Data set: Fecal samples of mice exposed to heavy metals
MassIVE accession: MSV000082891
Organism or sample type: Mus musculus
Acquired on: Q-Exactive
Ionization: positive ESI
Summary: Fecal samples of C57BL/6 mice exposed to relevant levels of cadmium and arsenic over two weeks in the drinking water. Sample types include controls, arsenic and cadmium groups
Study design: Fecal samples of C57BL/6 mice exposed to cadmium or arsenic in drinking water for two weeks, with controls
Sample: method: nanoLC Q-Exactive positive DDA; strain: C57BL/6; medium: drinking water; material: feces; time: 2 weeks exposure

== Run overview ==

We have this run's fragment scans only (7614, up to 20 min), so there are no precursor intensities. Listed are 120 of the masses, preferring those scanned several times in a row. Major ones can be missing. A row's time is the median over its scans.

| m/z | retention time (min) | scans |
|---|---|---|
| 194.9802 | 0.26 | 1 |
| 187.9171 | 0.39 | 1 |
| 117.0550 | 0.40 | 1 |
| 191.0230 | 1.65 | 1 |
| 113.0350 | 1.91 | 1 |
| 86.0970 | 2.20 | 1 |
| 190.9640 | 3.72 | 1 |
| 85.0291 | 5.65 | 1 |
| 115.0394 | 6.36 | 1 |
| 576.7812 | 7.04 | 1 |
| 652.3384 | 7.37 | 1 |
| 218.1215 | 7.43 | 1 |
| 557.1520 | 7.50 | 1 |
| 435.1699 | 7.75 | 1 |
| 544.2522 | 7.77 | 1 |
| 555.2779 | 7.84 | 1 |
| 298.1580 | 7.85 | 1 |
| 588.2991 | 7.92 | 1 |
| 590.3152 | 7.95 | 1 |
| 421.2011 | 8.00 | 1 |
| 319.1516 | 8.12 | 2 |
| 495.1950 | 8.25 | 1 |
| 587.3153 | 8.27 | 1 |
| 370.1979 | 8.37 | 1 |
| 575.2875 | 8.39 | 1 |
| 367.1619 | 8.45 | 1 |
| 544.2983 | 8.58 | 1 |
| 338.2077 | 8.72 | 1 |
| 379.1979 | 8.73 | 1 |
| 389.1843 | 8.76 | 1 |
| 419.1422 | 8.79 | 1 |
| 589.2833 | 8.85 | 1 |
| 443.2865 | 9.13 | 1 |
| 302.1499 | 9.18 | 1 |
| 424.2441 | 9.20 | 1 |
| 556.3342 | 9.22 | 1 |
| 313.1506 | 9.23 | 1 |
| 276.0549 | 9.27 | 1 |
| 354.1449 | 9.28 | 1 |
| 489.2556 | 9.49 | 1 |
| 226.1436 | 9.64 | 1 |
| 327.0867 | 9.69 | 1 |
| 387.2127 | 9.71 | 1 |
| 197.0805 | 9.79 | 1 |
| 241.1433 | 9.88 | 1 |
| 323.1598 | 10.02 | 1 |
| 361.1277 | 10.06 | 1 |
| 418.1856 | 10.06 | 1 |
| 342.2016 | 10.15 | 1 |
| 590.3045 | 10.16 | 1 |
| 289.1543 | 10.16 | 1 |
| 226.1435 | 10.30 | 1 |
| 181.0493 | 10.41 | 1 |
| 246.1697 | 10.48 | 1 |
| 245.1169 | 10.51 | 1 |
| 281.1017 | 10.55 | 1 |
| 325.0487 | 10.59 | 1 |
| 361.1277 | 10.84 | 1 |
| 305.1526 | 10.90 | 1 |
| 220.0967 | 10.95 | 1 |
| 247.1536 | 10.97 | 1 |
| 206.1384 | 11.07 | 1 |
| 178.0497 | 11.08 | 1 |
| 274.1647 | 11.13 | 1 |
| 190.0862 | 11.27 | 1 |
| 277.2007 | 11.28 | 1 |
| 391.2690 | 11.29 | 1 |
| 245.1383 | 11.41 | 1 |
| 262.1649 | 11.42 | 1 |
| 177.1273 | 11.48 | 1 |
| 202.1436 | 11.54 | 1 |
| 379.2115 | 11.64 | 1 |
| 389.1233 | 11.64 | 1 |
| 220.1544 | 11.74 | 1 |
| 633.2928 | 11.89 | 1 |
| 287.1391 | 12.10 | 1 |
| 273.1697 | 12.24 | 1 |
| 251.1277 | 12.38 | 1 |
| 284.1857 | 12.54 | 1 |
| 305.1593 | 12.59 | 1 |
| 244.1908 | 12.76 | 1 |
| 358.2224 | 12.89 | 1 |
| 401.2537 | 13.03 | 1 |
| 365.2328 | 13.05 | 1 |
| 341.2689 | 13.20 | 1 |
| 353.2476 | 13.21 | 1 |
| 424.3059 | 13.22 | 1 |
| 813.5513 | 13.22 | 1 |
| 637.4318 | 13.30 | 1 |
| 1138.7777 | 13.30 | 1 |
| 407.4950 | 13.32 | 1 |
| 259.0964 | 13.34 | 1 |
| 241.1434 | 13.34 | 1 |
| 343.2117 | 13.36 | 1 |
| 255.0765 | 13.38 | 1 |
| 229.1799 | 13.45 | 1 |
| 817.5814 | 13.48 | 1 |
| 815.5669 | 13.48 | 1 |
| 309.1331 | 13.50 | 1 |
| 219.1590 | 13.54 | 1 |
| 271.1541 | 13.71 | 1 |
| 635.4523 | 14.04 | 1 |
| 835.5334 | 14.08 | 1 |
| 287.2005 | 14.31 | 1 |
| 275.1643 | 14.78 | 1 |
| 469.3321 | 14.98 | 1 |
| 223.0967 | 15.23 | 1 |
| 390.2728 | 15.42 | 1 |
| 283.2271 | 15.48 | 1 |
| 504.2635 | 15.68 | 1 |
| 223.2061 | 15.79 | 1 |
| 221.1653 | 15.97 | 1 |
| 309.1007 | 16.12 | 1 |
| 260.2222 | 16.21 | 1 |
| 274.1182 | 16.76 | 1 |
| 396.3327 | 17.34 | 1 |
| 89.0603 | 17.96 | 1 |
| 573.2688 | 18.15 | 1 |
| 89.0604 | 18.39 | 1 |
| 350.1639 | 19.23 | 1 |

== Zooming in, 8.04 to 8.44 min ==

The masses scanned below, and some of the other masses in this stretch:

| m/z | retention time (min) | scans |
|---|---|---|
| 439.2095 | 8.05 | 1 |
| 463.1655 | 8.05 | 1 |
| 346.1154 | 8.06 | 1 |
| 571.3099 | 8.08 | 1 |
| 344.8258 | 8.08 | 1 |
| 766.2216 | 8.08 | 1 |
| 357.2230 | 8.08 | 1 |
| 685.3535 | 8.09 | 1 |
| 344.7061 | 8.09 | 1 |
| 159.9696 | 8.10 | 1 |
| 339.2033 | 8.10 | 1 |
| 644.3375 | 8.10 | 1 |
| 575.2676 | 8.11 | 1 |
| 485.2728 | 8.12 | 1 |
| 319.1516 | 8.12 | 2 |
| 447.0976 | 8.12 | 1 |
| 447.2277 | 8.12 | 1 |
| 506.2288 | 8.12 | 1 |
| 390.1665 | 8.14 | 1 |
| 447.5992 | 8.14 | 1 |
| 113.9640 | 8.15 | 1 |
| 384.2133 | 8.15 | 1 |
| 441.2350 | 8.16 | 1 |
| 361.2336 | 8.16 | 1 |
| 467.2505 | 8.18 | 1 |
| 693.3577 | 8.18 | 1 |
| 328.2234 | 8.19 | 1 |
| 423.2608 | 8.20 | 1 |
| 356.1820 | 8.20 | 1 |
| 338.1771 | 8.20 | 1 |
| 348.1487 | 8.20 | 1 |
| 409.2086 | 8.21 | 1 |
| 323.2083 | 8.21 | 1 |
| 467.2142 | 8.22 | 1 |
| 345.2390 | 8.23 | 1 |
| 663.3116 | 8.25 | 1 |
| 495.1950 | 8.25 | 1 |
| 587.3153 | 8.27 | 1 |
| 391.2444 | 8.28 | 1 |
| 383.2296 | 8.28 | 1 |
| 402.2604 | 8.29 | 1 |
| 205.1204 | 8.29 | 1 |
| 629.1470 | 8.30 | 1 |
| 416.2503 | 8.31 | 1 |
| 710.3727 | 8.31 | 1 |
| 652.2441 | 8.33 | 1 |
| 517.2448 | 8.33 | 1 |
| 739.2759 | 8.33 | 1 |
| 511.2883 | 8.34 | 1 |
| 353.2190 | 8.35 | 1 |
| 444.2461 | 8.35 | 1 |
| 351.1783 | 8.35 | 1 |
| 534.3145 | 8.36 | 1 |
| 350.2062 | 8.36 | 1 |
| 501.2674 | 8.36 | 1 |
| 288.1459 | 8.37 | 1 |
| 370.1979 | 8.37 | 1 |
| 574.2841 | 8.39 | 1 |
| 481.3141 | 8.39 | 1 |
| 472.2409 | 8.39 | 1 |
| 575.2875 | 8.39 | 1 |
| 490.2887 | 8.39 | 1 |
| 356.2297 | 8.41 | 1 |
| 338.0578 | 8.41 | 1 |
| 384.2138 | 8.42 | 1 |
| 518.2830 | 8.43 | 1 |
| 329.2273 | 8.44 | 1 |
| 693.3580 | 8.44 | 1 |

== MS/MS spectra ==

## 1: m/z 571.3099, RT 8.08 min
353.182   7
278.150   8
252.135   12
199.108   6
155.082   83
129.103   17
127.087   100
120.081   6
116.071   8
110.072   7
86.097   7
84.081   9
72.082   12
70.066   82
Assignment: Likely formula C25H42N6O9 ([M+H]+, ion C25H43N6O9+). Confidence 0.83. Class: Polypeptides.
Assigned peaks:
- 70.066 = C4H8N+
- 72.082 = C4H10N+
- 84.081 = C5H10N+
- 86.097 = C5H12N+
- 110.072 = C5H8N3+
- 116.071 = C5H10NO2+
- 120.081 = C8H10N+
- 127.087 = C6H11N2O+
- 129.103 = C6H13N2O+
- 155.082 = C7H11N2O2+
- 199.108 = C9H15N2O3+
- 252.135 = C12H18N3O3+
- 278.150 = C14H20N3O3+
Candidates for C25H42N6O9 [M+H]+, with the chance of each:
- 15% CC(C)C(NC(=O)C(NC(=O)C(NC(=O)C1CCCN1C(=O)C1CCCN1C(=O)CN)C(C)O)C(C)O)C(=O)O (in silico)
- 85% other

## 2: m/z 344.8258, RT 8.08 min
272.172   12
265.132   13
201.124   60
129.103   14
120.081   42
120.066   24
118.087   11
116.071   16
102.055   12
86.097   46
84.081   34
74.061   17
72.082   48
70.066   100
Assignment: By mass alone: 120.081 C8H10N+, 120.066 C4H10NO3+, 118.087 C5H12NO2+, 116.071 C5H10NO2+, 102.055 C4H8NO2+, 86.097 C5H12N+, 84.081 C5H10N+, 74.061 C3H8NO+, 72.082 C4H10N+, 70.066 C4H8N+. Often a marker: 120.081 (phenylalanine immonium), 86.097 (leucine or isoleucine immonium), 84.081 (lysine or pipecolate immonium); isomers are possible.

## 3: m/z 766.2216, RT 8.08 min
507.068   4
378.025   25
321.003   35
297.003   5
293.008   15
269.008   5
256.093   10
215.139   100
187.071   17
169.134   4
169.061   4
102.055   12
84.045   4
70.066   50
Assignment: By mass alone: 102.055 C4H8NO2+, 70.066 C4H8N+. Often a marker: 70.066 (proline immonium); isomers are possible.

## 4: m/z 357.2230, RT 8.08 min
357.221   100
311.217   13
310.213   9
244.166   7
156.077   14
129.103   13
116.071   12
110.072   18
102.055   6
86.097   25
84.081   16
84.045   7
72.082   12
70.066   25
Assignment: By mass alone: 156.077 C6H10N3O2+, 116.071 C5H10NO2+, 102.055 C4H8NO2+, 86.097 C5H12N+, 84.081 C5H10N+, 84.045 C4H6NO+, 72.082 C4H10N+, 70.066 C4H8N+. Often a marker: 86.097 (leucine or isoleucine immonium), 84.081 (lysine or pipecolate immonium), 84.045 (glutamate or glutamine fragment); isomers are possible. Tentative formulas, best first: C15H29N6O4+ 0.08.

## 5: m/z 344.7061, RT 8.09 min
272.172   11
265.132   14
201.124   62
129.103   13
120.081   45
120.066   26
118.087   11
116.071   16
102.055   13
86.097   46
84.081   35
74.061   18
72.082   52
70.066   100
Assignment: By mass alone: 120.081 C8H10N+, 120.066 C4H10NO3+, 118.087 C5H12NO2+, 116.071 C5H10NO2+, 102.055 C4H8NO2+, 86.097 C5H12N+, 84.081 C5H10N+, 74.061 C3H8NO+, 72.082 C4H10N+, 70.066 C4H8N+. Often a marker: 120.081 (phenylalanine immonium), 86.097 (leucine or isoleucine immonium), 84.081 (lysine or pipecolate immonium); isomers are possible.

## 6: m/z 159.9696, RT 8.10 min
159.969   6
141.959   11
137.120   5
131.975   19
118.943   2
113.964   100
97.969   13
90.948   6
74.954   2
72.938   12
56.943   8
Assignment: Likely inorganic or metal-containing ion. Confidence 0.80.

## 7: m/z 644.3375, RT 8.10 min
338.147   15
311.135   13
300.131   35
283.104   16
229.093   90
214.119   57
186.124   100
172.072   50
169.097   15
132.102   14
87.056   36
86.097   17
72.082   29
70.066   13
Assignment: Likely formula C26H45N9O10 ([M+H]+, ion C26H46N9O10+). Confidence 0.87. Class: Carboxylic acids and derivatives.
Assigned peaks:
- 70.066 = C4H8N+
- 72.082 = C4H10N+
- 86.097 = C5H12N+
- 87.056 = C3H7N2O+
- 132.102 = C6H14NO2+
- 169.097 = C8H13N2O2+
- 172.072 = C6H10N3O3+
- 186.124 = C8H16N3O2+
- 214.119 = C9H16N3O3+

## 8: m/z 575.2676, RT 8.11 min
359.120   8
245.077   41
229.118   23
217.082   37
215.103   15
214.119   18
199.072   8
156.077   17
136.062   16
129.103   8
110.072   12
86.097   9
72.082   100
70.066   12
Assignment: Ion formula probably C23H39N6O11+. Confidence 0.63.
Assigned peaks:
- 70.066 = C4H8N+
- 72.082 = C4H10N+
- 86.097 = C5H12N+
- 110.072 = C5H8N3+
- 129.103 = C6H13N2O+
- 156.077 = C6H10N3O2+
- 199.072 = C8H11N2O4+
- 214.119 = C9H16N3O3+
- 215.103 = C9H15N2O4+
- 217.082 = C8H13N2O5+
- 229.118 = C10H17N2O4+
- 245.077 = C9H13N2O6+
- 359.120 = C13H19N4O8+

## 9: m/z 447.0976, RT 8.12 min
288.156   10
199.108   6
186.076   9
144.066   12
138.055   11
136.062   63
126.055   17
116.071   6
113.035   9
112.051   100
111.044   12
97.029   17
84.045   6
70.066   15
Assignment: By mass alone: 144.066 C6H10NO3+, 116.071 C5H10NO2+, 113.035 C4H5N2O2+, 112.051 C4H6N3O+, 97.029 C5H5O2+, 84.045 C4H6NO+, 70.066 C4H8N+. Tentative formulas, best first: C19H19N4O7S+ 0.23.

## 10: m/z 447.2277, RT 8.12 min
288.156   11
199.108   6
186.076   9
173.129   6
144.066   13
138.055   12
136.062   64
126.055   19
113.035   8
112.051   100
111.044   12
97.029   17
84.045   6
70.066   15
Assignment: By mass alone: 144.066 C6H10NO3+, 113.035 C4H5N2O2+, 112.051 C4H6N3O+, 97.029 C5H5O2+, 84.045 C4H6NO+, 70.066 C4H8N+. Often a marker: 70.066 (proline immonium); isomers are possible. Tentative formulas, best first: C19H35N4O6S+ 0.12.

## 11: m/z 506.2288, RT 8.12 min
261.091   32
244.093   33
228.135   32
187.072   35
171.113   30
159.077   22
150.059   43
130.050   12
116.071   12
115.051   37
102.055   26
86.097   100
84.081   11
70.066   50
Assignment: Likely formula C20H35N5O8S ([M+H]+, ion C20H36N5O8S+). Confidence 0.99.
Assigned peaks:
- 70.066 = C4H8N+
- 84.081 = C5H10N+
- 86.097 = C5H12N+
- 102.055 = C4H8NO2+
- 115.051 = C4H7N2O2+
- 116.071 = C5H10NO2+
- 130.050 = C5H8NO3+
- 150.059 = C5H12NO2S+
- 159.077 = C6H11N2O3+
- 171.113 = C8H15N2O2+
- 187.072 = C7H11N2O4+
- 228.135 = C10H18N3O3+
- 244.093 = C9H14N3O5+

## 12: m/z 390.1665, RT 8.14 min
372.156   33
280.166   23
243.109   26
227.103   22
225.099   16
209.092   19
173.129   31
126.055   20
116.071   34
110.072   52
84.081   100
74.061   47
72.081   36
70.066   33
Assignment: Mass differences fit H2O to 372.156. By mass alone: 116.071 C5H10NO2+, 110.072 C5H8N3+, 84.081 C5H10N+, 74.061 C3H8NO+, 72.081 C4H10N+, 70.066 C4H8N+. Often a marker: 110.072 (histidine immonium), 84.081 (lysine or pipecolate immonium), 70.066 (proline immonium); isomers are possible.

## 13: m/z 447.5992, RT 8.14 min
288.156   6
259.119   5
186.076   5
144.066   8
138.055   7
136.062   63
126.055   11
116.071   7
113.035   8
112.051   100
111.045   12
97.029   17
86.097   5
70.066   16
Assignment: By mass alone: 144.066 C6H10NO3+, 116.071 C5H10NO2+, 113.035 C4H5N2O2+, 112.051 C4H6N3O+, 97.029 C5H5O2+, 86.097 C5H12N+, 70.066 C4H8N+. Often a marker: 70.066 (proline immonium); isomers are possible.

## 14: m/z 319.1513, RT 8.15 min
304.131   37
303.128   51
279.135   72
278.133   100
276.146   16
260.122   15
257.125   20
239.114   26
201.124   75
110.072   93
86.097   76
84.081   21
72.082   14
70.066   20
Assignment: Ion formula probably C14H19N6O3+. This scan alone may not settle the call. Confidence 0.75.
Assigned peaks:
- 70.066 = C4H8N+
- 72.082 = C4H10N+
- 84.081 = C5H10N+
- 86.097 = C5H12N+
- 110.072 = C5H8N3+
- 239.114 = C10H15N4O3+ (C4H4N2 lost)
- 276.146 = C13H18N5O2+ (HNCO lost)
- 279.135 = C12H17N5O3+•
- 304.131 = C13H16N6O3+•

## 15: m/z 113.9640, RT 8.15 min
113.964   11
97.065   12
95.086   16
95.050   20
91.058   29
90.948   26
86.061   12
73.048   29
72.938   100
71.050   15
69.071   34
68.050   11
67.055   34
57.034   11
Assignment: Probably not a sample metabolite as such: iron adduct ion, FeC2H4NO+. This scan alone may not settle the call. Confidence 0.95.

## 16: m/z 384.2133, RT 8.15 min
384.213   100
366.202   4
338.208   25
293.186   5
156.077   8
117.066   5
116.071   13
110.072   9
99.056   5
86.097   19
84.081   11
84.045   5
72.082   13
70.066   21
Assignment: Tentatively CCCNC(=O)C1OC1C(=O)NC(C(=O)N1CCCC1C(=O)O)C(C)CC or a related isomer (C18H29N3O6, [M+H]+). Confidence 0.50.
Assigned peaks:
- 70.066 = C4H8N+
- 72.082 = C4H10N+
- 84.045 = C4H6NO+
- 84.081 = C5H10N+
- 86.097 = C5H12N+
- 99.056 = C4H7N2O+
- 110.072 = C5H8N3+
- 116.071 = C5H10NO2+
- 117.066 = C4H9N2O2+
- 156.077 = C6H10N3O2+
- 293.186 = C16H25N2O3+ (C2H5NO3 lost)
- 338.208 = C17H28N3O4+ (CH2O2 lost)
- 366.202 = C18H28N3O5+ (H2O lost)
- 384.213 = C18H30N3O6+ precursor
Candidates for C18H29N3O6 [M+H]+, with the chance of each:
- 15% CCCNC(=O)C1OC1C(=O)NC(C(=O)N1CCCC1C(=O)O)C(C)CC
- 85% other

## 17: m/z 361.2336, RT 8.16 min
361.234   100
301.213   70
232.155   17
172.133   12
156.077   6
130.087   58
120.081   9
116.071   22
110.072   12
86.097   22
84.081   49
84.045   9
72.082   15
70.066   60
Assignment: Likely formula C17H32N2O6 ([M+H]+, ion C17H33N2O6+). Confidence 0.77.
Assigned peaks:
- 70.066 = C4H8N+
- 72.082 = C4H10N+
- 84.045 = C4H6NO+
- 84.081 = C5H10N+
- 86.097 = C5H12N+
- 116.071 = C5H10NO2+
- 120.081 = C8H10N+
- 130.087 = C6H12NO2+
- 172.133 = C9H18NO2+ (C8H15NO4 lost)
- 232.155 = C11H22NO4+ (C6H11NO2 lost)
- 301.213 = C15H29N2O4+ (C2H4O2 lost)
- 361.234 = C17H33N2O6+ precursor

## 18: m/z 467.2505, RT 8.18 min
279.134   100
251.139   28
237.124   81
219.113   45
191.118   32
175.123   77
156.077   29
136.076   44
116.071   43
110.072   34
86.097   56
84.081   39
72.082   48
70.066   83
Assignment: Ion formula probably C22H35N4O7+. Confidence 0.56.
Assigned peaks:
- 70.066 = C4H8N+
- 72.082 = C4H10N+
- 84.081 = C5H10N+
- 86.097 = C5H12N+
- 110.072 = C5H8N3+
- 116.071 = C5H10NO2+
- 136.076 = C8H10NO+
- 156.077 = C6H10N3O2+
- 175.123 = C11H15N2+
- 191.118 = C11H15N2O+
- 219.113 = C12H15N2O2+
- 237.124 = C12H17N2O3+
- 251.139 = C13H19N2O3+
- 279.134 = C14H19N2O4+ (C8H16N2O3 lost)

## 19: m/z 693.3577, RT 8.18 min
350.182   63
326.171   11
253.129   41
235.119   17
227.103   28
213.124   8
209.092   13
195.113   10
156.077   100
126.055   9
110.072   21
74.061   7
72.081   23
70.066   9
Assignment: Ion formula probably C31H49N8O10+. Confidence 0.82.
Assigned peaks:
- 70.066 = C4H8N+
- 72.081 = C4H10N+
- 74.061 = C3H8NO+
- 110.072 = C5H8N3+
- 126.055 = C6H8NO2+
- 156.077 = C6H10N3O2+
- 195.113 = C10H15N2O2+
- 209.092 = C10H13N2O3+
- 213.124 = C10H17N2O3+
- 227.103 = C10H15N2O4+
- 326.171 = C15H24N3O5+

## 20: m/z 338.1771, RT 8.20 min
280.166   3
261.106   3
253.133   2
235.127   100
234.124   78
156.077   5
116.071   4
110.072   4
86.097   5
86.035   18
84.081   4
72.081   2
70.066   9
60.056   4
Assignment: By mass alone: 70.066 C4H8N+.

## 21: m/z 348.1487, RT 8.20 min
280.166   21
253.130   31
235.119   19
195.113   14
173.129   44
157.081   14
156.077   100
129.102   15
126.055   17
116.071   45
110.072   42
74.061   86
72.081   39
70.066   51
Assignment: By mass alone: 156.077 C6H10N3O2+, 116.071 C5H10NO2+, 110.072 C5H8N3+, 74.061 C3H8NO+, 72.081 C4H10N+, 70.066 C4H8N+. Often a marker: 110.072 (histidine immonium), 70.066 (proline immonium); isomers are possible. Tentative formulas, best first: C16H22N5O2S+ 0.10.

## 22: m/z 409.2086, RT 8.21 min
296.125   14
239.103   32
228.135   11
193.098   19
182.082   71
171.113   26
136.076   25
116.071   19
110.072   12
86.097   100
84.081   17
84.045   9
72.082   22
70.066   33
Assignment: Likely formula C19H28N4O6 ([M+H]+, ion C19H29N4O6+). Confidence 0.99.
Assigned peaks:
- 70.066 = C4H8N+
- 72.082 = C4H10N+
- 84.045 = C4H6NO+
- 84.081 = C5H10N+
- 86.097 = C5H12N+
- 110.072 = C5H8N3+
- 116.071 = C5H10NO2+
- 136.076 = C8H10NO+
- 171.113 = C8H15N2O2+
- 182.082 = C9H12NO3+
- 193.098 = C10H13N2O2+
- 228.135 = C10H18N3O3+ (C9H11NO3 lost)
- 239.103 = C11H15N2O4+ (C8H14N2O2 lost)
- 296.125 = C13H18N3O5+ (C6H11NO lost)
Candidates for C19H28N4O6 [M+H]+, with the chance of each:
- 12% CCC(C)C(N)C(=O)NCC(=O)NCC(=O)NC(Cc1ccc(O)cc1)C(=O)O (in silico)
- 88% other

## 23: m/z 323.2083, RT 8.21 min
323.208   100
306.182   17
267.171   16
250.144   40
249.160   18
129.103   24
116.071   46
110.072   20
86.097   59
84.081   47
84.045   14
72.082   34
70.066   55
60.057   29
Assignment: C16H27N4O3+ fits the precursor's mass; [M+H]+ of C16H26N4O3. Structure not assigned.
Assigned peaks:
- 70.066 = C4H8N+
- 72.082 = C4H10N+
- 84.045 = C4H6NO+
- 84.081 = C5H10N+
- 86.097 = C5H12N+
- 110.072 = C5H8N3+
- 116.071 = C5H10NO2+
- 129.103 = C6H13N2O+ (C10H14N2O2 lost)
- 249.160 = C14H21N2O2+ (C2H6N2O lost)
- 250.144 = C14H20NO3+ (C2H7N3 lost)
- 267.171 = C14H23N2O3+ (C2H4N2 lost)
- 306.182 = C16H24N3O3+ (NH3 lost)
- 323.208 = C16H27N4O3+ precursor

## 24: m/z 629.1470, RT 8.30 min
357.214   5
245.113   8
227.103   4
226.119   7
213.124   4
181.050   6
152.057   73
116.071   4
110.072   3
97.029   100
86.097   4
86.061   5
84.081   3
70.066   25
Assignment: Likely formula C20H25N10O12P ([M+H]+, ion C20H26N10O12P+). Confidence 0.75. Class: Purine nucleotides.
Assigned peaks:
- 70.066 = C4H8N+
- 86.061 = C4H8NO+
- 97.029 = C5H5O2+
Candidates for C20H25N10O12P [M+H]+, with the chance of each:
- 38% Nc1nc2c(ncn2C2OC(COP(=O)(O)OC3C(CO)OC(n4cnc5c(=O)[nH]c(N)nc54)C3O)C(O)C2O)c(=O)[nH]1
- 13% Nc1nc2c(ncn2C2OC(COP(=O)(O)OC3C(O)C(CO)OC3n3cnc4c(=O)[nH]c(N)nc43)C(O)C2O)c(=O)[nH]1
- 8% Nc1nc2c(ncn2C2OC(COP(=O)(O)OCC3OC(n4cnc5c(=O)[nH]c(N)nc54)C(O)C3O)C(O)C2O)c(=O)[nH]1
- 6% Nc1nc2c(ncn2C2OC(CO)C(OP(=O)(O)OC3C(CO)OC(n4cnc5c(=O)[nH]c(N)nc54)C3O)C2O)c(=O)[nH]1
- 35% other

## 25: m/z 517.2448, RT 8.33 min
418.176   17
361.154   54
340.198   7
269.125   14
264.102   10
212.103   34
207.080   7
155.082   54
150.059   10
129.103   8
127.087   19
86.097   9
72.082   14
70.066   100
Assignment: Likely formula C21H36N6O7S ([M+H]+, ion C21H37N6O7S+). Confidence 0.99. Class: Polypeptides.
Assigned peaks:
- 70.066 = C4H8N+
- 72.082 = C4H10N+
- 86.097 = C5H12N+
- 127.087 = C6H11N2O+
- 129.103 = C6H13N2O+
- 150.059 = C5H12NO2S+
- 155.082 = C7H11N2O2+
- 212.103 = C9H14N3O3+
- 269.125 = C11H17N4O4+
- 340.198 = C15H26N5O4+ (C6H11NO3S lost)
- 361.154 = C14H25N4O5S+ (C7H12N2O2 lost)
- 418.176 = C16H28N5O6S+ (C5H9NO lost)
Candidates for C21H36N6O7S [M+H]+, with the chance of each:
- 11% CSCCC(NC(=O)CNC(=O)CNC(=O)C1CCCN1C(=O)CNC(=O)C(N)C(C)C)C(=O)O (in silico)
- 89% other

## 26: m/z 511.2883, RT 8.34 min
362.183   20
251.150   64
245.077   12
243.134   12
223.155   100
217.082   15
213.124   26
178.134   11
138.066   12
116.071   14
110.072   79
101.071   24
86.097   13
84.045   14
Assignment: Likely formula C23H38N6O7 ([M+H]+, ion C23H39N6O7+). Confidence 0.98. Class: Polypeptides.
Assigned peaks:
- 84.045 = C4H6NO+
- 86.097 = C5H12N+
- 101.071 = C4H9N2O+
- 110.072 = C5H8N3+
- 116.071 = C5H10NO2+
- 138.066 = C6H8N3O+
- 178.134 = C10H16N3+
- 213.124 = C10H17N2O3+
- 217.082 = C8H13N2O5+
- 243.134 = C11H19N2O4+
- 245.077 = C9H13N2O6+
- 362.183 = C17H24N5O4+ (C6H15NO3 lost)

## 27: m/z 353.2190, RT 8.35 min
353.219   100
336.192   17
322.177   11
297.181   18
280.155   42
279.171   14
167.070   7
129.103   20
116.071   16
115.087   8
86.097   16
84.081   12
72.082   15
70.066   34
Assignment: Level 4: C17H28N4O4 | [M+H]+.
Assigned peaks:
- 70.066 = C4H8N+
- 72.082 = C4H10N+
- 84.081 = C5H10N+
- 86.097 = C5H12N+
- 115.087 = C5H11N2O+
- 116.071 = C5H10NO2+
- 129.103 = C6H13N2O+
- 167.070 = C9H11O3+ (C8H18N4O lost)
- 279.171 = C15H23N2O3+ (C2H6N2O lost)
- 280.155 = C15H22NO4+ (C2H7N3 lost)
- 297.181 = C15H25N2O4+ (C2H4N2 lost)
- 322.177 = C16H24N3O4+ (CH5N lost)
- 336.192 = C17H26N3O4+ (NH3 lost)
- 353.219 = C17H29N4O4+ precursor

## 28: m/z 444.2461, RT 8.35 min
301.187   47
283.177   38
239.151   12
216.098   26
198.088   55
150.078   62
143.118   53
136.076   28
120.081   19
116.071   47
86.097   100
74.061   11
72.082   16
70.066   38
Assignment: Likely formula C19H33N5O7 ([M+H]+, ion C19H34N5O7+). Confidence 0.99.
Assigned peaks:
- 70.066 = C4H8N+
- 72.082 = C4H10N+
- 74.061 = C3H8NO+
- 86.097 = C5H12N+
- 116.071 = C5H10NO2+
- 120.081 = C8H10N+
- 136.076 = C8H10NO+
- 143.118 = C7H15N2O+
- 198.088 = C8H12N3O3+
- 216.098 = C8H14N3O4+
- 301.187 = C13H25N4O4+ (C6H9NO3 lost)

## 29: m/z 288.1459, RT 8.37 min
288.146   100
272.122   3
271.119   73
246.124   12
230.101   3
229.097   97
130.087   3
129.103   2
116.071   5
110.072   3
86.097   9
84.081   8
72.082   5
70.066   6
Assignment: Formula only (level 4): C14H17N5O2, [M+H]+.
Assigned peaks:
- 70.066 = C4H8N+
- 72.082 = C4H10N+
- 84.081 = C5H10N+
- 86.097 = C5H12N+
- 116.071 = C5H10NO2+ (C9H8N4 lost)
- 229.097 = C13H13N2O2+ (CH5N3 lost)
- 246.124 = C13H16N3O2+ (CH2N2 lost)
- 271.119 = C14H15N4O2+ (NH3 lost)
- 288.146 = C14H18N5O2+ precursor

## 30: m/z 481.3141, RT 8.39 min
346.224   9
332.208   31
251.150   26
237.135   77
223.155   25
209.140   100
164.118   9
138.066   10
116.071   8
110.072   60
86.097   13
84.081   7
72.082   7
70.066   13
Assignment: Likely formula C23H40N6O5 ([M+H]+, ion C23H41N6O5+). Confidence 0.96. Class: Polypeptides.
Assigned peaks:
- 70.066 = C4H8N+
- 72.082 = C4H10N+
- 84.081 = C5H10N+
- 86.097 = C5H12N+
- 110.072 = C5H8N3+
- 116.071 = C5H10NO2+
- 138.066 = C6H8N3O+
- 164.118 = C9H14N3+
- 237.135 = C11H17N4O2+
- 251.150 = C12H19N4O2+
- 332.208 = C17H26N5O2+ (C6H15NO3 lost)
- 346.224 = C18H28N5O2+ (C5H13NO3 lost)

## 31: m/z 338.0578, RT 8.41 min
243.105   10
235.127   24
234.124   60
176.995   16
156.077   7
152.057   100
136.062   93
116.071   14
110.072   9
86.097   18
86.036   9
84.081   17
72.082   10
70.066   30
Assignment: By mass alone: 156.077 C6H10N3O2+, 116.071 C5H10NO2+, 86.097 C5H12N+, 84.081 C5H10N+, 72.082 C4H10N+, 70.066 C4H8N+. Often a marker: 86.097 (leucine or isoleucine immonium), 84.081 (lysine or pipecolate immonium), 70.066 (proline immonium); isomers are possible.

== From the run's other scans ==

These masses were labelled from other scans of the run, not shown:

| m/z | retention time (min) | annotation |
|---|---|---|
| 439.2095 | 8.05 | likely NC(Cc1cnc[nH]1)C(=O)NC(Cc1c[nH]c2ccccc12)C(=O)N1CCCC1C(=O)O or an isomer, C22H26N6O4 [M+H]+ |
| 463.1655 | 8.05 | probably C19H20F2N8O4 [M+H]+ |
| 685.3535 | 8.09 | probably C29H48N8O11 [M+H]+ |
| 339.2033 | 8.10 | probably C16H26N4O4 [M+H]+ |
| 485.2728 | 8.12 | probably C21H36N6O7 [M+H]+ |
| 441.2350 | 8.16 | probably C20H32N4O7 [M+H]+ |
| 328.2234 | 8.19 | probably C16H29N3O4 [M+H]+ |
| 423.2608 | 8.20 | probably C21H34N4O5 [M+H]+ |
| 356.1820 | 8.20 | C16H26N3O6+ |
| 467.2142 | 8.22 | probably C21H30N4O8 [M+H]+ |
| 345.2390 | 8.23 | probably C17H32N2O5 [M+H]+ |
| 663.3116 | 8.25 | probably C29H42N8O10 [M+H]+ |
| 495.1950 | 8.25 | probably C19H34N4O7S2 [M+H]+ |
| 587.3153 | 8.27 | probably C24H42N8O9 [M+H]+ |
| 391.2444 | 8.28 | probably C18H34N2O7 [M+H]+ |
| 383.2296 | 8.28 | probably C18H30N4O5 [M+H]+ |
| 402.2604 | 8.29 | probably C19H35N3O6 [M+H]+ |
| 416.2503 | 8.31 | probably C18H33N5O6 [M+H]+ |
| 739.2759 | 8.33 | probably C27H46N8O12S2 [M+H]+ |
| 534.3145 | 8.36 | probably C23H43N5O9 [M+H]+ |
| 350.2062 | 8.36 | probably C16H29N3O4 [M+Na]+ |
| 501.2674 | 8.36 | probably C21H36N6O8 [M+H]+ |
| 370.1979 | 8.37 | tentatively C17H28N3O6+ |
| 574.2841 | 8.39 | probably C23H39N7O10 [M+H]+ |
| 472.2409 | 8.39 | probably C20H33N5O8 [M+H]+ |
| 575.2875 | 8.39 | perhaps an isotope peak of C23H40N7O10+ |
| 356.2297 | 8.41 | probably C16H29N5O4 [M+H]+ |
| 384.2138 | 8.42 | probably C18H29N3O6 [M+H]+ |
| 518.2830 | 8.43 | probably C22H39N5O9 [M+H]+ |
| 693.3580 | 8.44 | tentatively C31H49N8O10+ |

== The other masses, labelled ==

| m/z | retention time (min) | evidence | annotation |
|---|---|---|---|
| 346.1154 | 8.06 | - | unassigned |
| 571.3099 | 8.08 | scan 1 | probably C25H42N6O9 [M+H]+ |
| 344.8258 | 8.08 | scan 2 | unassigned |
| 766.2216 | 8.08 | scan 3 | unassigned |
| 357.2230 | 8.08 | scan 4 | unassigned |
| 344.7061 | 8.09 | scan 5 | unassigned |
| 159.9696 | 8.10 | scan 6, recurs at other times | probably an inorganic or metal-containing ion (perhaps background, or a peak's tail) |
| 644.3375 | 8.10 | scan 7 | probably C26H45N9O10 [M+H]+ |
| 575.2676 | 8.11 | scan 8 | tentatively C23H39N6O11+ |
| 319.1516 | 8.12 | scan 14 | tentatively C14H19N6O3+ |
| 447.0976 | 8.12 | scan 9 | unassigned |
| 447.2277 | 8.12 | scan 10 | unassigned |
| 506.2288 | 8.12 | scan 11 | probably C20H35N5O8S [M+H]+ |
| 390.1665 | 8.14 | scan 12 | unassigned |
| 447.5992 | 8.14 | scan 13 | unassigned |
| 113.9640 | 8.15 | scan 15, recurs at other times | probably an iron adduct ion (perhaps background, or a peak's tail) |
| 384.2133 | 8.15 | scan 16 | tentatively CCCNC(=O)C1OC1C(=O)NC(C(=O)N1CCCC1C(=O)O)C(C)CC or an isomer, C18H29N3O6 [M+H]+ |
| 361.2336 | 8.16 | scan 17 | probably C17H32N2O6 [M+H]+ |
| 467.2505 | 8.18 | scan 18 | tentatively C22H35N4O7+ |
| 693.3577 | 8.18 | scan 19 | tentatively C31H49N8O10+ |
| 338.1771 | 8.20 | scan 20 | unassigned |
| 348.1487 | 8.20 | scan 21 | unassigned |
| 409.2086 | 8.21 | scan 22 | probably C19H28N4O6 [M+H]+ |
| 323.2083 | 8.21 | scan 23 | probably C16H26N4O3 [M+H]+ |
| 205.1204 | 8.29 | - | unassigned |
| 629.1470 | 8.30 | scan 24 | probably C20H25N10O12P [M+H]+ |
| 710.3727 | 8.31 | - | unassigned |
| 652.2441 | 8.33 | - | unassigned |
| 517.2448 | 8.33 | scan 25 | probably C21H36N6O7S [M+H]+ |
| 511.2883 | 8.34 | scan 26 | probably C23H38N6O7 [M+H]+ |
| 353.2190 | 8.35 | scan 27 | probably C17H28N4O4 [M+H]+ |
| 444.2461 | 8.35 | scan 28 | probably C19H33N5O7 [M+H]+ |
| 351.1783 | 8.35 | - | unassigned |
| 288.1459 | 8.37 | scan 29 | probably C14H17N5O2 [M+H]+ |
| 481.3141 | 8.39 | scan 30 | probably C23H40N6O5 [M+H]+ |
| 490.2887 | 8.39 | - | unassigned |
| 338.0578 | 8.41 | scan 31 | unassigned |
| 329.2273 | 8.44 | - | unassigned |